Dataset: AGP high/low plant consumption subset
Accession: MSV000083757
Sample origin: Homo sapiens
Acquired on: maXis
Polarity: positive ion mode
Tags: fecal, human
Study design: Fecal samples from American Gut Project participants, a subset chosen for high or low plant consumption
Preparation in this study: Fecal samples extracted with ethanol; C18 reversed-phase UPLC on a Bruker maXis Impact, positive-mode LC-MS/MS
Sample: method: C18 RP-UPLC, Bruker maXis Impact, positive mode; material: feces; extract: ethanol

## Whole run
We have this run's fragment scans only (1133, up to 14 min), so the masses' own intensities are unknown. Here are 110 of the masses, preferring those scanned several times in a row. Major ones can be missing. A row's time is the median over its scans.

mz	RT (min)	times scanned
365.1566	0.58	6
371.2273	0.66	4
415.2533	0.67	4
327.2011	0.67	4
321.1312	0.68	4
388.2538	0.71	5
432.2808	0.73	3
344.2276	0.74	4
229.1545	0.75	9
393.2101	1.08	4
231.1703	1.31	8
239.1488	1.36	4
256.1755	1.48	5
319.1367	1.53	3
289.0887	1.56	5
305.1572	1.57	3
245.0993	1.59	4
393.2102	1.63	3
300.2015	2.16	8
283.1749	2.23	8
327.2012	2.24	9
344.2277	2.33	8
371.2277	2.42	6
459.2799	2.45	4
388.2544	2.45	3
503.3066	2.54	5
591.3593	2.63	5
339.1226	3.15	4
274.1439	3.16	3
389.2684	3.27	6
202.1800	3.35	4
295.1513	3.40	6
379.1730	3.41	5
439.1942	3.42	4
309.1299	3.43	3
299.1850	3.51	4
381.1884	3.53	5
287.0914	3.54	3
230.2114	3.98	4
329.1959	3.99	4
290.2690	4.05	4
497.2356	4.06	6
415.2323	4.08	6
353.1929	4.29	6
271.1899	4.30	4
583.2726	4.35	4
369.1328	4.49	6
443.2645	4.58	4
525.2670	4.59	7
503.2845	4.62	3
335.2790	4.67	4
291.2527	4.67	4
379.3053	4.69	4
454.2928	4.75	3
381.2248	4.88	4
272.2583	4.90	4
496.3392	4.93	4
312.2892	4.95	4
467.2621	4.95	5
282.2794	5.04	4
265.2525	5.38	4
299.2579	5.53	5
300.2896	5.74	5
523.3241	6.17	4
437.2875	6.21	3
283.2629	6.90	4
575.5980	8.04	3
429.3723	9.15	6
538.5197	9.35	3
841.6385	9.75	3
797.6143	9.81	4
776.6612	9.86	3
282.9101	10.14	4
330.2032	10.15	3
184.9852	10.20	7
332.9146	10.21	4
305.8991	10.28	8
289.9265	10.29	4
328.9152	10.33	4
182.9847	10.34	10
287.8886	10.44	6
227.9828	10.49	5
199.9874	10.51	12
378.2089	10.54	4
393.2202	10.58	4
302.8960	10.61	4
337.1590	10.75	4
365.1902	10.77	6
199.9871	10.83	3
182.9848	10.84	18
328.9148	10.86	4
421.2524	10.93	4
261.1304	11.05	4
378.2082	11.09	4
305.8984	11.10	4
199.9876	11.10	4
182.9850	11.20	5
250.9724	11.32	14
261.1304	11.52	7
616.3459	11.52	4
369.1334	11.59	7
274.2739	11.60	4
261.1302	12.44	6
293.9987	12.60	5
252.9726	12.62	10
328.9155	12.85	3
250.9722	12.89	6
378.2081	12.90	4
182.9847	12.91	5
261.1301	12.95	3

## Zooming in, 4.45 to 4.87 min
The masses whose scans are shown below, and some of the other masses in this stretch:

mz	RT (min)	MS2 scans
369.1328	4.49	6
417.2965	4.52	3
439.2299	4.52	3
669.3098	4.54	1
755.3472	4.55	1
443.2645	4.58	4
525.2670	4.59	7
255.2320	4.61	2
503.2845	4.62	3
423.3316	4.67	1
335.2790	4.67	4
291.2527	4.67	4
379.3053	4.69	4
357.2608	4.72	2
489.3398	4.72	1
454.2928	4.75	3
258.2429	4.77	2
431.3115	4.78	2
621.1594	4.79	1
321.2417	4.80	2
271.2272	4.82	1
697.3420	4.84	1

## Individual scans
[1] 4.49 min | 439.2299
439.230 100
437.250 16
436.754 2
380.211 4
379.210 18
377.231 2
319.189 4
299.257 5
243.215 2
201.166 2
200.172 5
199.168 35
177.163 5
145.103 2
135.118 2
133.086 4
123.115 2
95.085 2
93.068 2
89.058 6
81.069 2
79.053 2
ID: Likely formula C21H36O8 ([M+Na]+, ion C21H36NaO8+).
Possible structures for C21H36O8 [M+Na]+ (probability):
[(2S,3S,4R)-2,3,4-triacetyloxytridecyl] acetate, CCCCCCCCCC(OC(C)=O)C(OC(C)=O)C(COC(C)=O)OC(C)=O 16%
[7-acetyloxy-4,4-bis(3-acetyloxypropyl)heptyl] acetate, CC(=O)OCCCC(CCCOC(C)=O)(CCCOC(C)=O)CCCOC(C)=O 9%
not listed 75%
Annotated peaks:
439.230 = C21H36NaO8+ (precursor)
379.210 = C21H31O6+
319.189 = C19H27O4+
299.257 = C18H35O3+
199.168 = C12H23O2+
177.163 = C13H21+
133.086 = C6H13O3+
95.085 = C7H11+
81.069 = C6H9+
79.053 = C6H7+

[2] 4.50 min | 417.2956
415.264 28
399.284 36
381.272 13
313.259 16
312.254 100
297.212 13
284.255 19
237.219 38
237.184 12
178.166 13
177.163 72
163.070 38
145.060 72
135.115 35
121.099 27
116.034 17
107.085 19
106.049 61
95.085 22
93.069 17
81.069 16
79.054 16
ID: Likely formula C21H40N2O6 ([M+H]+, ion C21H41N2O6+).
Possible structures for C21H40N2O6 [M+H]+ (probability):
CCCCCCCCCCCCCC(O)CC(=O)NCC(=O)NC(CO)C(=O)O (in silico) 11%
CC(C)CCCCCCCCCCC(O)CC(=O)NCC(=O)NC(CO)C(=O)O (in silico) 5%
not listed 84%
Annotated peaks:
399.284 = C21H39N2O5+ loss of H2O
381.272 = C21H37N2O4+ loss of 2 H2O
237.184 = C15H25O2+
177.163 = C13H21+
163.070 = C5H11N2O4+
145.060 = C5H9N2O3+
116.034 = C4H6NO3+
107.085 = C8H11+
106.049 = C3H8NO3+
95.085 = C7H11+
93.069 = C7H9+
81.069 = C6H9+
79.054 = C6H7+

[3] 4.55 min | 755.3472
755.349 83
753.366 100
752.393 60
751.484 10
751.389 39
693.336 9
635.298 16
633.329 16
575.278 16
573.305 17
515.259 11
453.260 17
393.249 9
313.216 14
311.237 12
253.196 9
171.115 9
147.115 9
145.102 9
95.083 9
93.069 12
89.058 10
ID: Fragments with one fitting formula: 93.069 C7H9+.

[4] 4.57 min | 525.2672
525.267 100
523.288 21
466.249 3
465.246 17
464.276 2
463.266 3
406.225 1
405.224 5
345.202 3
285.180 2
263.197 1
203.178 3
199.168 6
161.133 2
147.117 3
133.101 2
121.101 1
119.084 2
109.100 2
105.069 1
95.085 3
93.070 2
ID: Precursor loses C2H4O2 to 465.246, C6H12O6 to 345.202. Fragments with one fitting formula: 147.117 C11H15+, 121.101 C9H13+, 109.100 C8H13+, 105.069 C8H9+, 95.085 C7H11+, 93.070 C7H9+.

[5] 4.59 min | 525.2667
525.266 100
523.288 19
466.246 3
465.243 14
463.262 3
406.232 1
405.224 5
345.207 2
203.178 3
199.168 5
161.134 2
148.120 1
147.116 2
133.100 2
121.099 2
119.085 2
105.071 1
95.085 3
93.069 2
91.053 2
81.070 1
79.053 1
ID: Precursor loses C2H4O2 to 465.243. Fragments with one fitting formula: 147.116 C11H15+, 119.085 C9H11+, 95.085 C7H11+, 93.069 C7H9+, 79.053 C6H7+.

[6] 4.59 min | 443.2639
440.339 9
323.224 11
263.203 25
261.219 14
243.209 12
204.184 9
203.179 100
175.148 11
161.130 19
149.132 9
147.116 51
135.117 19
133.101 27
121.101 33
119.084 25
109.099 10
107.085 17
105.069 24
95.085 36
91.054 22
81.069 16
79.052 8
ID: Ion formula probably C23H39O8+.
Possible structures for C23H38O8 [M+H]+ (probability):
Cochliobolin E, CC(=O)OCC1C2C(COC3OC(CO)C(O)C(O)C3O)=C(C)C1(C)CCC2C(C)C 11%
not listed 89%
Annotated peaks:
261.219 = C18H29O+
243.209 = C18H27+
203.179 = C15H23+
175.148 = C13H19+
149.132 = C11H17+
147.116 = C11H15+
135.117 = C10H15+
133.101 = C10H13+
121.101 = C9H13+
107.085 = C8H11+
105.069 = C8H9+
95.085 = C7H11+
91.054 = C7H7+
81.069 = C6H9+

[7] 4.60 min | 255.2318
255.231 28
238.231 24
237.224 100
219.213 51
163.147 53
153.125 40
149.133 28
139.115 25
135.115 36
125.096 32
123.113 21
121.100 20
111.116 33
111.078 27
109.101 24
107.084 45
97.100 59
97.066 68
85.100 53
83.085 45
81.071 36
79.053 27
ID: Composition C16H31O2+; not identified further.

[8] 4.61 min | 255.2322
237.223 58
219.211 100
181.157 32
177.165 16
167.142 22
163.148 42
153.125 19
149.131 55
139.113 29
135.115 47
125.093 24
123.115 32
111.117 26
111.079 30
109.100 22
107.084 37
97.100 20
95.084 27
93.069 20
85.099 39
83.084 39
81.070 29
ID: Composition C16H31O2+; not identified further. A better scan would help confirm this.

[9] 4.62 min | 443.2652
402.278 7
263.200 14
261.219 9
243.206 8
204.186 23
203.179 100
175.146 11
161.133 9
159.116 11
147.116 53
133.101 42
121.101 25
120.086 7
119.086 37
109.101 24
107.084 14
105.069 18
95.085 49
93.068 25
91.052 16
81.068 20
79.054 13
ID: Ion formula probably C23H39O8+.
Possible structures for C23H38O8 [M+H]+ (probability):
Cochliobolin E, CC(=O)OCC1C2C(COC3OC(CO)C(O)C(O)C3O)=C(C)C1(C)CCC2C(C)C 11%
not listed 89%
Annotated peaks:
263.200 = C17H27O2+
204.186 = C15H24+•
203.179 = C15H23+
161.133 = C12H17+
159.116 = C12H15+
147.116 = C11H15+
133.101 = C10H13+
121.101 = C9H13+
119.086 = C9H11+
109.101 = C8H13+
107.084 = C8H11+
105.069 = C8H9+
95.085 = C7H11+
79.054 = C6H7+

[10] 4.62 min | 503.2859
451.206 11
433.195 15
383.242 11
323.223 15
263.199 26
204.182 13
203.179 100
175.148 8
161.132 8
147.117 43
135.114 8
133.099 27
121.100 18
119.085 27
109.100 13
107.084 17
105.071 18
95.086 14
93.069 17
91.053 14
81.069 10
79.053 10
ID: Precursor loses C6H12O6 to 323.223. Fragments with one fitting formula: 161.132 C12H17+, 147.117 C11H15+, 121.100 C9H13+, 119.085 C9H11+, 109.100 C8H13+, 95.086 C7H11+, 93.069 C7H9+, 81.069 C6H9+.

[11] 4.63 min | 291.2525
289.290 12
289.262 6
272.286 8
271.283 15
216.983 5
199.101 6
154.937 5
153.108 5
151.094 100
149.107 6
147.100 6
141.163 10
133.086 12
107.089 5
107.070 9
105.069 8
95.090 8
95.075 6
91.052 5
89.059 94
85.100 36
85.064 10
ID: Composition C16H35O4+; not identified further. A better scan would help confirm this.

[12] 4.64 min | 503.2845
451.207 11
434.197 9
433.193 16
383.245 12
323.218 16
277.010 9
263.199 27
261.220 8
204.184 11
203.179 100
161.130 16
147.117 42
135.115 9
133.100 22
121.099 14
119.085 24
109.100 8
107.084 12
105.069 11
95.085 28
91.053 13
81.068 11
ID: Fragments with one fitting formula: 133.100 C10H13+, 119.085 C9H11+, 95.085 C7H11+.

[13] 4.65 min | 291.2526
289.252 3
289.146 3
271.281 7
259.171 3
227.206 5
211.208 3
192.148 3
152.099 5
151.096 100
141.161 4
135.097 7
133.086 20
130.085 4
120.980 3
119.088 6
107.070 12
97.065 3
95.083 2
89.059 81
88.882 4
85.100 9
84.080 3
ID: Likely formula C16H34O4 ([M+H]+, ion C16H35O4+). A better scan would help confirm this.
Possible structures for C16H34O4 [M+H]+ (probability):
2-[2-(2-decoxyethoxy)ethoxy]ethanol, CCCCCCCCCCOCCOCCOCCO 34%
2-[2-[2-(3-methylnonoxy)ethoxy]ethoxy]ethanol, CCCCCCC(C)CCOCCOCCOCCO 4%
not listed 62%
Annotated peaks:
151.096 = C6H15O4+
107.070 = C4H11O3+
85.100 = C6H13+

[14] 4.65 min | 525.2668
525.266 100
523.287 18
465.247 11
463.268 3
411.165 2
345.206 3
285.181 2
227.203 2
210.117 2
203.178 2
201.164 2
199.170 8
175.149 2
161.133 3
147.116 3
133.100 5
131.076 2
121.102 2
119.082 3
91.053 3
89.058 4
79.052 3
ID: Fragments with one fitting formula: 147.116 C11H15+, 119.082 C4H11N2O2+, 91.053 C7H7+.

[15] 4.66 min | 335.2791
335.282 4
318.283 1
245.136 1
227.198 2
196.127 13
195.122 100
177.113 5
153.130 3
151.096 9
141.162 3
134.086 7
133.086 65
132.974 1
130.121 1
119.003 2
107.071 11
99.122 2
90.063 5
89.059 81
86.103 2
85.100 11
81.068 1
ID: [M+H]+ of C18H38O5; a weak lead is 2-[2-[2-(2-decoxyethoxy)ethoxy]ethoxy]ethanol, CCCCCCCCCCOCCOCCOCCOCCO or something close to it.
Annotated peaks:
335.282 = C18H39O5+ (precursor)
195.122 = C8H19O5+
151.096 = C6H15O4+
107.071 = C4H11O3+
85.100 = C6H13+

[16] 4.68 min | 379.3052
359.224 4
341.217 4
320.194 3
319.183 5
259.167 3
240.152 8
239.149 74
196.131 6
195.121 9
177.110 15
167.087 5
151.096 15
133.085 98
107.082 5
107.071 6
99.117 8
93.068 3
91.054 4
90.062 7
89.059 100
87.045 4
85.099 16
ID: Composition C20H43O6+; not identified further. A better scan would help confirm this.
Possible structures for C20H42O6 [M+H]+ (probability):
2-[2-[2-[2-(2-decoxyethoxy)ethoxy]ethoxy]ethoxy]ethanol, CCCCCCCCCCOCCOCCOCCOCCOCCO 31%
CC(C)CCCCCCCOCCOCCOCCOCCOCCO 13%
CCCCCCC(C)CCOCCOCCOCCOCCOCCO 3%
not listed 53%
Annotated peaks:
239.149 = C10H23O6+
151.096 = C6H15O4+
133.085 = C6H13O3+
91.054 = C7H7+
89.059 = C4H9O2+

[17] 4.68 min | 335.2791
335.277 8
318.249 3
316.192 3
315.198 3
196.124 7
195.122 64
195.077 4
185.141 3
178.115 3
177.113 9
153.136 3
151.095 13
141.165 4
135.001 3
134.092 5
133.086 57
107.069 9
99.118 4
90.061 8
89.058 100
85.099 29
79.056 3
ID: Ion formula probably C18H39O5+. A better scan would help confirm this. Much of the strong signal is not assigned to this ion.

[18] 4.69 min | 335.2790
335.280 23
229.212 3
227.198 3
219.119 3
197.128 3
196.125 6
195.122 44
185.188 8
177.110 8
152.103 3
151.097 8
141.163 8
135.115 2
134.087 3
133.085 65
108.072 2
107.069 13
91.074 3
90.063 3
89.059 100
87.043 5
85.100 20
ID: [M+H]+ of C18H38O5; a weak lead is 2-[2-[2-(2-decoxyethoxy)ethoxy]ethoxy]ethanol, CCCCCCCCCCOCCOCCOCCOCCO or something close to it.
Annotated peaks:
335.280 = C18H39O5+ (precursor)
195.122 = C8H19O5+
151.097 = C6H15O4+
141.163 = C10H21+
87.043 = C4H7O2+
85.100 = C6H13+

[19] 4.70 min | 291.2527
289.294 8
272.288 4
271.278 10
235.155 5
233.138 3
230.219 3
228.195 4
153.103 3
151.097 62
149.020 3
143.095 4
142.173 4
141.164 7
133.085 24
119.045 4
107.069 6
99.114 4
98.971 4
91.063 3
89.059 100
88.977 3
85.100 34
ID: Likely formula C16H34O4 ([M+H]+, ion C16H35O4+). A better scan would help confirm this.
Possible structures for C16H34O4 [M+H]+ (probability):
2-[2-(2-decoxyethoxy)ethoxy]ethanol, CCCCCCCCCCOCCOCCOCCO 34%
2-[2-[2-(3-methylnonoxy)ethoxy]ethoxy]ethanol, CCCCCCC(C)CCOCCOCCOCCO 4%
not listed 62%
Annotated peaks:
141.164 = C10H21+
107.069 = C4H11O3+
85.100 = C6H13+

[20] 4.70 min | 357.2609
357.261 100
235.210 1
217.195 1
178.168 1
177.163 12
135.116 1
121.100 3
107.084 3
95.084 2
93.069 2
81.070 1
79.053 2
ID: Elutes with scan 15, and together they fit one molecule, C18H38O5, as [M+H]+ there and [M+Na]+ here. [M+Na]+ of C18H38O5; a weak lead is 2-[2-[2-(2-decoxyethoxy)ethoxy]ethoxy]ethanol, CCCCCCCCCCOCCOCCOCCOCCO or something close to it. This ion alone may not settle the call.
Annotated peaks:
357.261 = C18H38NaO5+ (precursor)
217.195 = C16H25+
177.163 = C13H21+
135.116 = C10H15+
121.100 = C9H13+
107.084 = C8H11+
93.069 = C7H9+
81.070 = C6H9+
79.053 = C6H7+

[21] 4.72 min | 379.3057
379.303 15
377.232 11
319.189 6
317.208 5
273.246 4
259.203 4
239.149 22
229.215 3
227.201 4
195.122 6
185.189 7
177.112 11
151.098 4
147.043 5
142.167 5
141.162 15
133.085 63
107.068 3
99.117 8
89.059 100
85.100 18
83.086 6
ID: Likely formula C20H42O6 ([M+H]+, ion C20H43O6+). Likely class: Organooxygen compounds.
Annotated peaks:
379.303 = C20H43O6+ (precursor)
239.149 = C10H23O6+
195.122 = C8H19O5+
185.189 = C12H25O+
177.112 = C8H17O4+
133.085 = C6H13O3+
99.117 = C7H15+
89.059 = C4H9O2+
85.100 = C6H13+
83.086 = C6H11+

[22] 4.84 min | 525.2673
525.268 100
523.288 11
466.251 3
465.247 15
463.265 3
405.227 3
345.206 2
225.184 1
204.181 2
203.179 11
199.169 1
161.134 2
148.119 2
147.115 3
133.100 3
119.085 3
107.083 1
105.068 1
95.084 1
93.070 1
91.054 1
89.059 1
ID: Fragments with one fitting formula: 133.100 C10H13+, 119.085 C9H11+, 93.070 C7H9+, 91.054 C7H7+, 89.059 C4H9O2+.

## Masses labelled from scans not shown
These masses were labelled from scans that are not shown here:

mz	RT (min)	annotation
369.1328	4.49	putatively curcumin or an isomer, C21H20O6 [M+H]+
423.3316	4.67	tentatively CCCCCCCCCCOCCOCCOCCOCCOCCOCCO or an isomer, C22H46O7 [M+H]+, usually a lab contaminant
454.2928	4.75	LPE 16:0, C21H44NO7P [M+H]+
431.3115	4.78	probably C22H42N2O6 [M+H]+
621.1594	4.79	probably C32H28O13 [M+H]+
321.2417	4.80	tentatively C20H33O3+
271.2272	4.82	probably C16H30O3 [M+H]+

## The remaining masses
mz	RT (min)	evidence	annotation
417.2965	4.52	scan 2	probably C21H40N2O6 [M+H]+
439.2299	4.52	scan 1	probably C21H36O8 [M+Na]+
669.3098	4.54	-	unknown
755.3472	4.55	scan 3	unknown
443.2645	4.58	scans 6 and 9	tentatively C23H39O8+
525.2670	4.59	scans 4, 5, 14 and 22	unknown
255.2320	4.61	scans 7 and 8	probably C16H31O2+
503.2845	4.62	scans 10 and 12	unknown
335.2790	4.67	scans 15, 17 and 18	tentatively 2-[2-[2-(2-decoxyethoxy)ethoxy]ethoxy]ethanol or an isomer, C18H38O5 [M+H]+, usually a lab contaminant
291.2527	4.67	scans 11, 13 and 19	probably C16H34O4 [M+H]+
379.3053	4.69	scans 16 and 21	probably C20H42O6 [M+H]+
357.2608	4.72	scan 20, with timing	probably [M+Na]+ of the molecule that gives 335.2790 (C18H38O5), usually a lab contaminant
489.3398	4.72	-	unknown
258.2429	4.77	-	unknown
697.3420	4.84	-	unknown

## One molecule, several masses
- At 4.67 min, 2 masses probably come from one molecule, tentatively 2-[2-[2-(2-decoxyethoxy)ethoxy]ethoxy]ethanol or an isomer (C18H38O5), usually a lab contaminant: 335.2790 [M+H]+ and 357.2608 [M+Na]+.